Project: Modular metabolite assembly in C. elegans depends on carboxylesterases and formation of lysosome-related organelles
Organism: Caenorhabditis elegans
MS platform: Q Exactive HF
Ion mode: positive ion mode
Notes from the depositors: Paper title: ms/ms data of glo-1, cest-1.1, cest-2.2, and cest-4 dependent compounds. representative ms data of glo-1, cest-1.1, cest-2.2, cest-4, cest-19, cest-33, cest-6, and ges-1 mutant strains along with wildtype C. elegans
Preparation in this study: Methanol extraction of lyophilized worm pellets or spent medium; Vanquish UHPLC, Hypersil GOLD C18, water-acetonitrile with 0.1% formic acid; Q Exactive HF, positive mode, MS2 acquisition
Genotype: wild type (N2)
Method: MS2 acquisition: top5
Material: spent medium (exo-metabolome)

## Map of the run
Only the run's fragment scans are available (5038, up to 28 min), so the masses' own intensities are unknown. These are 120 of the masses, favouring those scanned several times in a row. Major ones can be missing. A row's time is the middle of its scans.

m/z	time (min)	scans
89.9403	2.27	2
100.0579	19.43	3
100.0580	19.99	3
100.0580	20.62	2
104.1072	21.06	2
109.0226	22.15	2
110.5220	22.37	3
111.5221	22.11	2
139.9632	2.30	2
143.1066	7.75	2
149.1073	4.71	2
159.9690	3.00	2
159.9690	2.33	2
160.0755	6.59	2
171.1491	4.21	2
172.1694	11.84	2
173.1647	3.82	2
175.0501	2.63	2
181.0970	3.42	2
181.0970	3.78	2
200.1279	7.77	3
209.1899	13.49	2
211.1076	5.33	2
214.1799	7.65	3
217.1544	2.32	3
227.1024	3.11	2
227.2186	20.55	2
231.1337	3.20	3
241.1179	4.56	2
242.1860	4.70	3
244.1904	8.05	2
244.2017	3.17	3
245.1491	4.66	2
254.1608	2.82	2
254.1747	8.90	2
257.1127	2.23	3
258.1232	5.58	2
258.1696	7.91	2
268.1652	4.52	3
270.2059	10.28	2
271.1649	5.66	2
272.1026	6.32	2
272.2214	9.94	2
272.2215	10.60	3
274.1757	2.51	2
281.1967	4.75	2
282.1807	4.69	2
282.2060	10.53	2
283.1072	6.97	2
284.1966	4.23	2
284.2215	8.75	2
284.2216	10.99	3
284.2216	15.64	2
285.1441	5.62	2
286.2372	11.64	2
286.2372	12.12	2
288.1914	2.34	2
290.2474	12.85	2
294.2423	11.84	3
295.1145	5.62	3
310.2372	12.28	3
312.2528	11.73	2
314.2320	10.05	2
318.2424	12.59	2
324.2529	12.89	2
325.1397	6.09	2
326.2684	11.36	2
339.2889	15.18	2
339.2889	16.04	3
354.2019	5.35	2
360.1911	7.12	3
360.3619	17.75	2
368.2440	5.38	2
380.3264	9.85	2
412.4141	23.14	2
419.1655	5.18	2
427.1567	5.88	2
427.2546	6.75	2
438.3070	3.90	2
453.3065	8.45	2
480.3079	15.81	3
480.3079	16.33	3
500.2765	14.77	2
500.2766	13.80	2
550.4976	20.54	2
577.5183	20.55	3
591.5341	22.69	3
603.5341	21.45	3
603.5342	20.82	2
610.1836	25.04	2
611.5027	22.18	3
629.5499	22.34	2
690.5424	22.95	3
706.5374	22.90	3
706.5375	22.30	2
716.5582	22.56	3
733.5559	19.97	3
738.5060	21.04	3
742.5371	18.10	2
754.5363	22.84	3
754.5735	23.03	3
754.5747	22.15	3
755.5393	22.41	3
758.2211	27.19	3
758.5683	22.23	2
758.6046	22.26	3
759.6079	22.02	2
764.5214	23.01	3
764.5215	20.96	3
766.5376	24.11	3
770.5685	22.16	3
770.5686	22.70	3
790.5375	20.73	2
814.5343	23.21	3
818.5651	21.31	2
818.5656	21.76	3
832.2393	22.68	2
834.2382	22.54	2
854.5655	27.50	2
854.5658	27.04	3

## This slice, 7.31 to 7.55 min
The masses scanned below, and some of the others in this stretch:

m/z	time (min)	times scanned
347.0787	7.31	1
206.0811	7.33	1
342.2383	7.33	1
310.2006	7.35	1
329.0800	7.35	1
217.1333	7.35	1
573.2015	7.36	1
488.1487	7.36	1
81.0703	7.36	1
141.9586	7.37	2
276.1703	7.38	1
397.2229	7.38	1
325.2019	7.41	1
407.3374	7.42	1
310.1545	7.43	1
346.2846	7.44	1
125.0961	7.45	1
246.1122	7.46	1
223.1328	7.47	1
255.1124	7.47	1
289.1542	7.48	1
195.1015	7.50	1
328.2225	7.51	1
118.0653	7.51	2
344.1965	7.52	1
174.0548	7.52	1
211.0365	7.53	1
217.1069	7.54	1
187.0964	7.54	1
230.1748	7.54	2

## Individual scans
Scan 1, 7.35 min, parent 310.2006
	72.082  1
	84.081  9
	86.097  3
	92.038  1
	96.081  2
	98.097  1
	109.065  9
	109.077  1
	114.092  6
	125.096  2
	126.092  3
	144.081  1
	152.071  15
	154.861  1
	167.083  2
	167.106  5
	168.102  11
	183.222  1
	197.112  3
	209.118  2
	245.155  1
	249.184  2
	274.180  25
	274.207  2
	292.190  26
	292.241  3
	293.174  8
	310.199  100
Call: Mass differences fit NH3 to 293.174, H2O to 292.190, 2 H2O to 274.180. Low-mass fragments fit 152.071 C8H10NO2+, 126.092 C7H12NO+, 114.092 C6H12NO+, 109.065 C7H9O+, 84.081 C5H10N+. Possible markers: 84.081 (lysine or pipecolate immonium). No confident formula. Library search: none.

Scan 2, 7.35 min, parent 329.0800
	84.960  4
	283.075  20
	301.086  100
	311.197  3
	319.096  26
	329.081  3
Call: Mass differences fit CO to 301.086, CH2O2 to 283.075. Best ion formula, uncertain: C21H13O4+.

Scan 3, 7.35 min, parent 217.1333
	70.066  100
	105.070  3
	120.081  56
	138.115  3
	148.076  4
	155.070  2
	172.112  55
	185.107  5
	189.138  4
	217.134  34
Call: Mass differences fit CH3NO to 172.112. Likely formula C13H16N2O ([M+H]+, ion C13H17N2O+). (p = 0.76)

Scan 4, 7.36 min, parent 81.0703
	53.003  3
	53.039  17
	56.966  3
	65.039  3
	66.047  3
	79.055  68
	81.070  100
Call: Mass differences fit C2H4 to 53.039. Low-mass fragments fit 79.055 C6H7+. No confident formula. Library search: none.

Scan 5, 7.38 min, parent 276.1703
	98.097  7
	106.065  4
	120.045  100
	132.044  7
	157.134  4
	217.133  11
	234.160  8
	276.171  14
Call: Best ion formula, uncertain: C15H22N3O2+. (p = 0.62)

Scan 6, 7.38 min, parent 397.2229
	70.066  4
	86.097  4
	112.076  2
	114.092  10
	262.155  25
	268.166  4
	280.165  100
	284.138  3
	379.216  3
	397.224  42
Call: Best ion formula, uncertain: C22H29N4O3+. (p = 0.54)

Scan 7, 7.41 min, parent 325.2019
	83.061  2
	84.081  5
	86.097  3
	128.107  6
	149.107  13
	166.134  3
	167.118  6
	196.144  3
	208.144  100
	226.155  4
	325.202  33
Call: C19H25N4O+ fits the precursor's mass; [M+H]+ of C19H24N4O. Structure not assigned.

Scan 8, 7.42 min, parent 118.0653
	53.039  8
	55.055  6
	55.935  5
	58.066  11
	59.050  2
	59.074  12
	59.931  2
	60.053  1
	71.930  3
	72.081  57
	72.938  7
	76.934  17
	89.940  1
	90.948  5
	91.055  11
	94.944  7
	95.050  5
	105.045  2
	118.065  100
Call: Mass differences fit HCN to 91.055. Ion formula C8H8N+; adduct and structure open. A better scan would help confirm this.

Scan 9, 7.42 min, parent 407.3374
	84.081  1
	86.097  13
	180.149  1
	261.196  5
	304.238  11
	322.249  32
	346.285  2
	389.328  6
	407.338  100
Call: Mass differences fit H2O to 389.328. Best ion formula, uncertain: C23H43N4O2+.

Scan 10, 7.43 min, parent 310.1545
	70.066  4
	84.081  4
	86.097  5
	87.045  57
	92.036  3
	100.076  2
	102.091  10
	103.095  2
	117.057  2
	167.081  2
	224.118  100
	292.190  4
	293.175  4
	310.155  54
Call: Likely formula C18H19N3O2 ([M+H]+, ion C18H20N3O2+). (p = 0.82)

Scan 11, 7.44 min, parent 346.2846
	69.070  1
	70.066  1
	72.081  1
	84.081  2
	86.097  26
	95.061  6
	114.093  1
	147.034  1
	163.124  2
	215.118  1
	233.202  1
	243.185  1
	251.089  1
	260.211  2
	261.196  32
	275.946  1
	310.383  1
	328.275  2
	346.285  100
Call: Assigned product ions: 328.275 C21H34N3+, 95.061 C5H7N2+, 86.097 C5H12N+. Ion formula C21H36N3O+; adduct and structure open. (p = 0.95)

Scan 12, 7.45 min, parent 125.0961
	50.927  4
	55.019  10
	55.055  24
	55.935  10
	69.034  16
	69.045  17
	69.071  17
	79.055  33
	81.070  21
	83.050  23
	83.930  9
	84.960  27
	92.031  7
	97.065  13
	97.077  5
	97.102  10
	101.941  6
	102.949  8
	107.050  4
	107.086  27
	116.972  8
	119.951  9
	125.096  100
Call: Ion formula C8H13O+; adduct and structure open. (p = 0.99)

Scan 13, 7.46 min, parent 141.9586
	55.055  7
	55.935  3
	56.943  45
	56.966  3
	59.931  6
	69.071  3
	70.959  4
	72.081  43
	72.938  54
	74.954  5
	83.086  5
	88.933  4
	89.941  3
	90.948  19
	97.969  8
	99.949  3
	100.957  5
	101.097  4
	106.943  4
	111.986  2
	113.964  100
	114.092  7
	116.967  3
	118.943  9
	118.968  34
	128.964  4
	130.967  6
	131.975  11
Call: Likely inorganic or metal-containing ion. (p = 0.80)

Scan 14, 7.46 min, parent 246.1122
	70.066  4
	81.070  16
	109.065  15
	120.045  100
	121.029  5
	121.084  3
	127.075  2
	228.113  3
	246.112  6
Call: Ion formula C14H16NO3+; adduct and structure open. (p = 0.99)

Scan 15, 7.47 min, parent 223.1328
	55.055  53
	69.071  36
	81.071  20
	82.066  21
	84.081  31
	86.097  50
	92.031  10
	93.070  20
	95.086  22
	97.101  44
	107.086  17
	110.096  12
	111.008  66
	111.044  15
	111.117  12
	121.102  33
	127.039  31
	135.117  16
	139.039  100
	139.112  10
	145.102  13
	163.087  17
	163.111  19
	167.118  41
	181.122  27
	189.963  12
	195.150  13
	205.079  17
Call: Mass differences fit C2H2O to 181.122, C2H4O2 to 163.111. Low-mass fragments fit 167.118 C9H15N2O+, 139.039 C7H7O3+, 111.008 C5H3O3+, 97.101 C7H13+, 86.097 C5H12N+. Possible markers: 86.097 (leucine or isoleucine immonium). No confident formula. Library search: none.

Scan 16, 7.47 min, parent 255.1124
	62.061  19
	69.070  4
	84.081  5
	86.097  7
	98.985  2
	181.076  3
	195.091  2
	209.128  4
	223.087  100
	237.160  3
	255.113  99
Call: Likely formula C15H14N2O2 ([M+H]+, ion C15H15N2O2+). (p = 0.92).
Possible structures for C15H14N2O2 [M+H]+ (probability): 32% Infractin, COC(=O)CCc1nccc2c1[nH]c1ccccc12 | 4% 11b-methoxy-2,11-dihydro-1H-indolizino[8,7-b]indol-3-one, COC12CCC(=O)N1C=Cc1c2[nH]c2ccccc12 | 64% none of these

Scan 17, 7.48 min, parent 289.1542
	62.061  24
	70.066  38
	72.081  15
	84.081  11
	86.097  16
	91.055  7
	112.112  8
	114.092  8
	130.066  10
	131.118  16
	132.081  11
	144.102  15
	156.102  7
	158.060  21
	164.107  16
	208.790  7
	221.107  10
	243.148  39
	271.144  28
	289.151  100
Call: Mass differences fit H2O to 271.144. Low-mass fragments fit 164.107 C10H14NO+, 131.118 C6H15N2O+, 86.097 C5H12N+, 70.066 C4H8N+, 62.061 C2H8NO+. Possible markers: 86.097 (leucine or isoleucine immonium), 70.066 (proline immonium). No confident formula. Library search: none.

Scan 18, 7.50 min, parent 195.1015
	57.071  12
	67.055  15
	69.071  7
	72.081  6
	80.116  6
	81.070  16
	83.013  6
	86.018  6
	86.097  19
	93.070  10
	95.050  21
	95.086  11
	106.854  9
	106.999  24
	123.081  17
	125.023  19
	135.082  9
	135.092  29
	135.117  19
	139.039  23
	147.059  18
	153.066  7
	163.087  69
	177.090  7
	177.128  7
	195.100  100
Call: Mass differences fit C4H8 to 139.039, C2H4O2 to 135.082. Low-mass fragments fit 139.039 C7H7O3+, 135.092 C8H11N2+, 125.023 C6H5O3+, 95.050 C6H7O+, 86.097 C5H12N+. Possible markers: 86.097 (leucine or isoleucine immonium). No confident formula. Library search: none.

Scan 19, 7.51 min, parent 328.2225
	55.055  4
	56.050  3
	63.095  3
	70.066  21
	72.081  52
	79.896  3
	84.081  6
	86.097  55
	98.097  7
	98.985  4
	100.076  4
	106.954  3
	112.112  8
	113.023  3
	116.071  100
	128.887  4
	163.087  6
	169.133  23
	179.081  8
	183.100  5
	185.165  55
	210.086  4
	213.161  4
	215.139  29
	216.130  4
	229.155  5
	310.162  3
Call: Assigned product ions: 185.165 C10H21N2O+, 116.071 C5H10NO2+, 86.097 C5H12N+. Likely formula C16H29N3O4 ([M+H]+, ion C16H30N3O4+). (p = 0.95). Likely class: Carboxylic acids and derivatives.
Possible structures for C16H29N3O4 [M+H]+ (probability): 10% Ile-Val-Pro, CCC(C)C(N)C(=O)NC(C(=O)N1CCCC1C(=O)O)C(C)C | 8% Val-Ile-Pro, CCC(C)C(NC(=O)C(N)C(C)C)C(=O)N1CCCC1C(=O)O | 6% Leu-Val-Pro, CC(C)CC(N)C(=O)NC(C(=O)N1CCCC1C(=O)O)C(C)C | 4% Val-Leu-Pro, CC(C)CC(NC(=O)C(N)C(C)C)C(=O)N1CCCC1C(=O)O | 72% none of these

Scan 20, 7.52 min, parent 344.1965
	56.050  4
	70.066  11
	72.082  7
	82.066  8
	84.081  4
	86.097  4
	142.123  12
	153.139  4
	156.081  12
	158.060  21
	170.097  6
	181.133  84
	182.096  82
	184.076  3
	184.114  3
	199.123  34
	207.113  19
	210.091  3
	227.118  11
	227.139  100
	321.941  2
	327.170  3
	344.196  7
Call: Fragment formulas: 207.113 C11H15N2O2+, 199.123 C13H15N2+, 182.096 C13H12N+, 181.133 C10H17N2O+, 158.060 C10H8NO+, 156.081 C11H10N+. Likely formula C19H25N3O3 ([M+H]+, ion C19H26N3O3+). (p = 0.90) Likely class: Carboxylic acids and derivatives.

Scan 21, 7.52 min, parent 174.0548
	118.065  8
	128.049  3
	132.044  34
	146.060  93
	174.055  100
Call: Ion formula C10H8NO2+; adduct and structure open. (p = 1.00) Likely class: Indoles and derivatives.

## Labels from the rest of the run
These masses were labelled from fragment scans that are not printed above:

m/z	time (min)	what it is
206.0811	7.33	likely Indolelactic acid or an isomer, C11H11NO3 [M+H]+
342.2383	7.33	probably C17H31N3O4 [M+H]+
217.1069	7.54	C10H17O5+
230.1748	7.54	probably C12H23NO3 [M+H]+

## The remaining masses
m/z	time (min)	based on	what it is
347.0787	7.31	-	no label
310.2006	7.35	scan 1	no label
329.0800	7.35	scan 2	tentatively C21H13O4+
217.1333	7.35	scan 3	probably C13H16N2O [M+H]+
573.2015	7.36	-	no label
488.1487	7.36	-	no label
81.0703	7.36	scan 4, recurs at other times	no label (perhaps background, or a peak's tail)
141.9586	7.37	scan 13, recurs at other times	probably an inorganic or metal-containing ion (perhaps background, or a peak's tail)
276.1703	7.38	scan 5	tentatively C15H22N3O2+
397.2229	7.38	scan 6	tentatively C22H29N4O3+
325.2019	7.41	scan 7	probably C19H24N4O [M+H]+
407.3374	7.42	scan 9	tentatively C23H43N4O2+
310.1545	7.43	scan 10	probably C18H19N3O2 [M+H]+
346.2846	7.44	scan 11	C21H36N3O+
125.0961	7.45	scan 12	C8H13O+
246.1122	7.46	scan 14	C14H16NO3+
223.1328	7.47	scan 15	no label
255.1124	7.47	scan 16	probably C15H14N2O2 [M+H]+
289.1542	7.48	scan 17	no label
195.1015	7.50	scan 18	no label
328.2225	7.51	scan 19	probably C16H29N3O4 [M+H]+
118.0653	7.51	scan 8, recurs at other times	probably C8H8N+ (perhaps background, or a peak's tail)
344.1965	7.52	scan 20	probably C19H25N3O3 [M+H]+
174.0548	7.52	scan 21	C10H8NO2+
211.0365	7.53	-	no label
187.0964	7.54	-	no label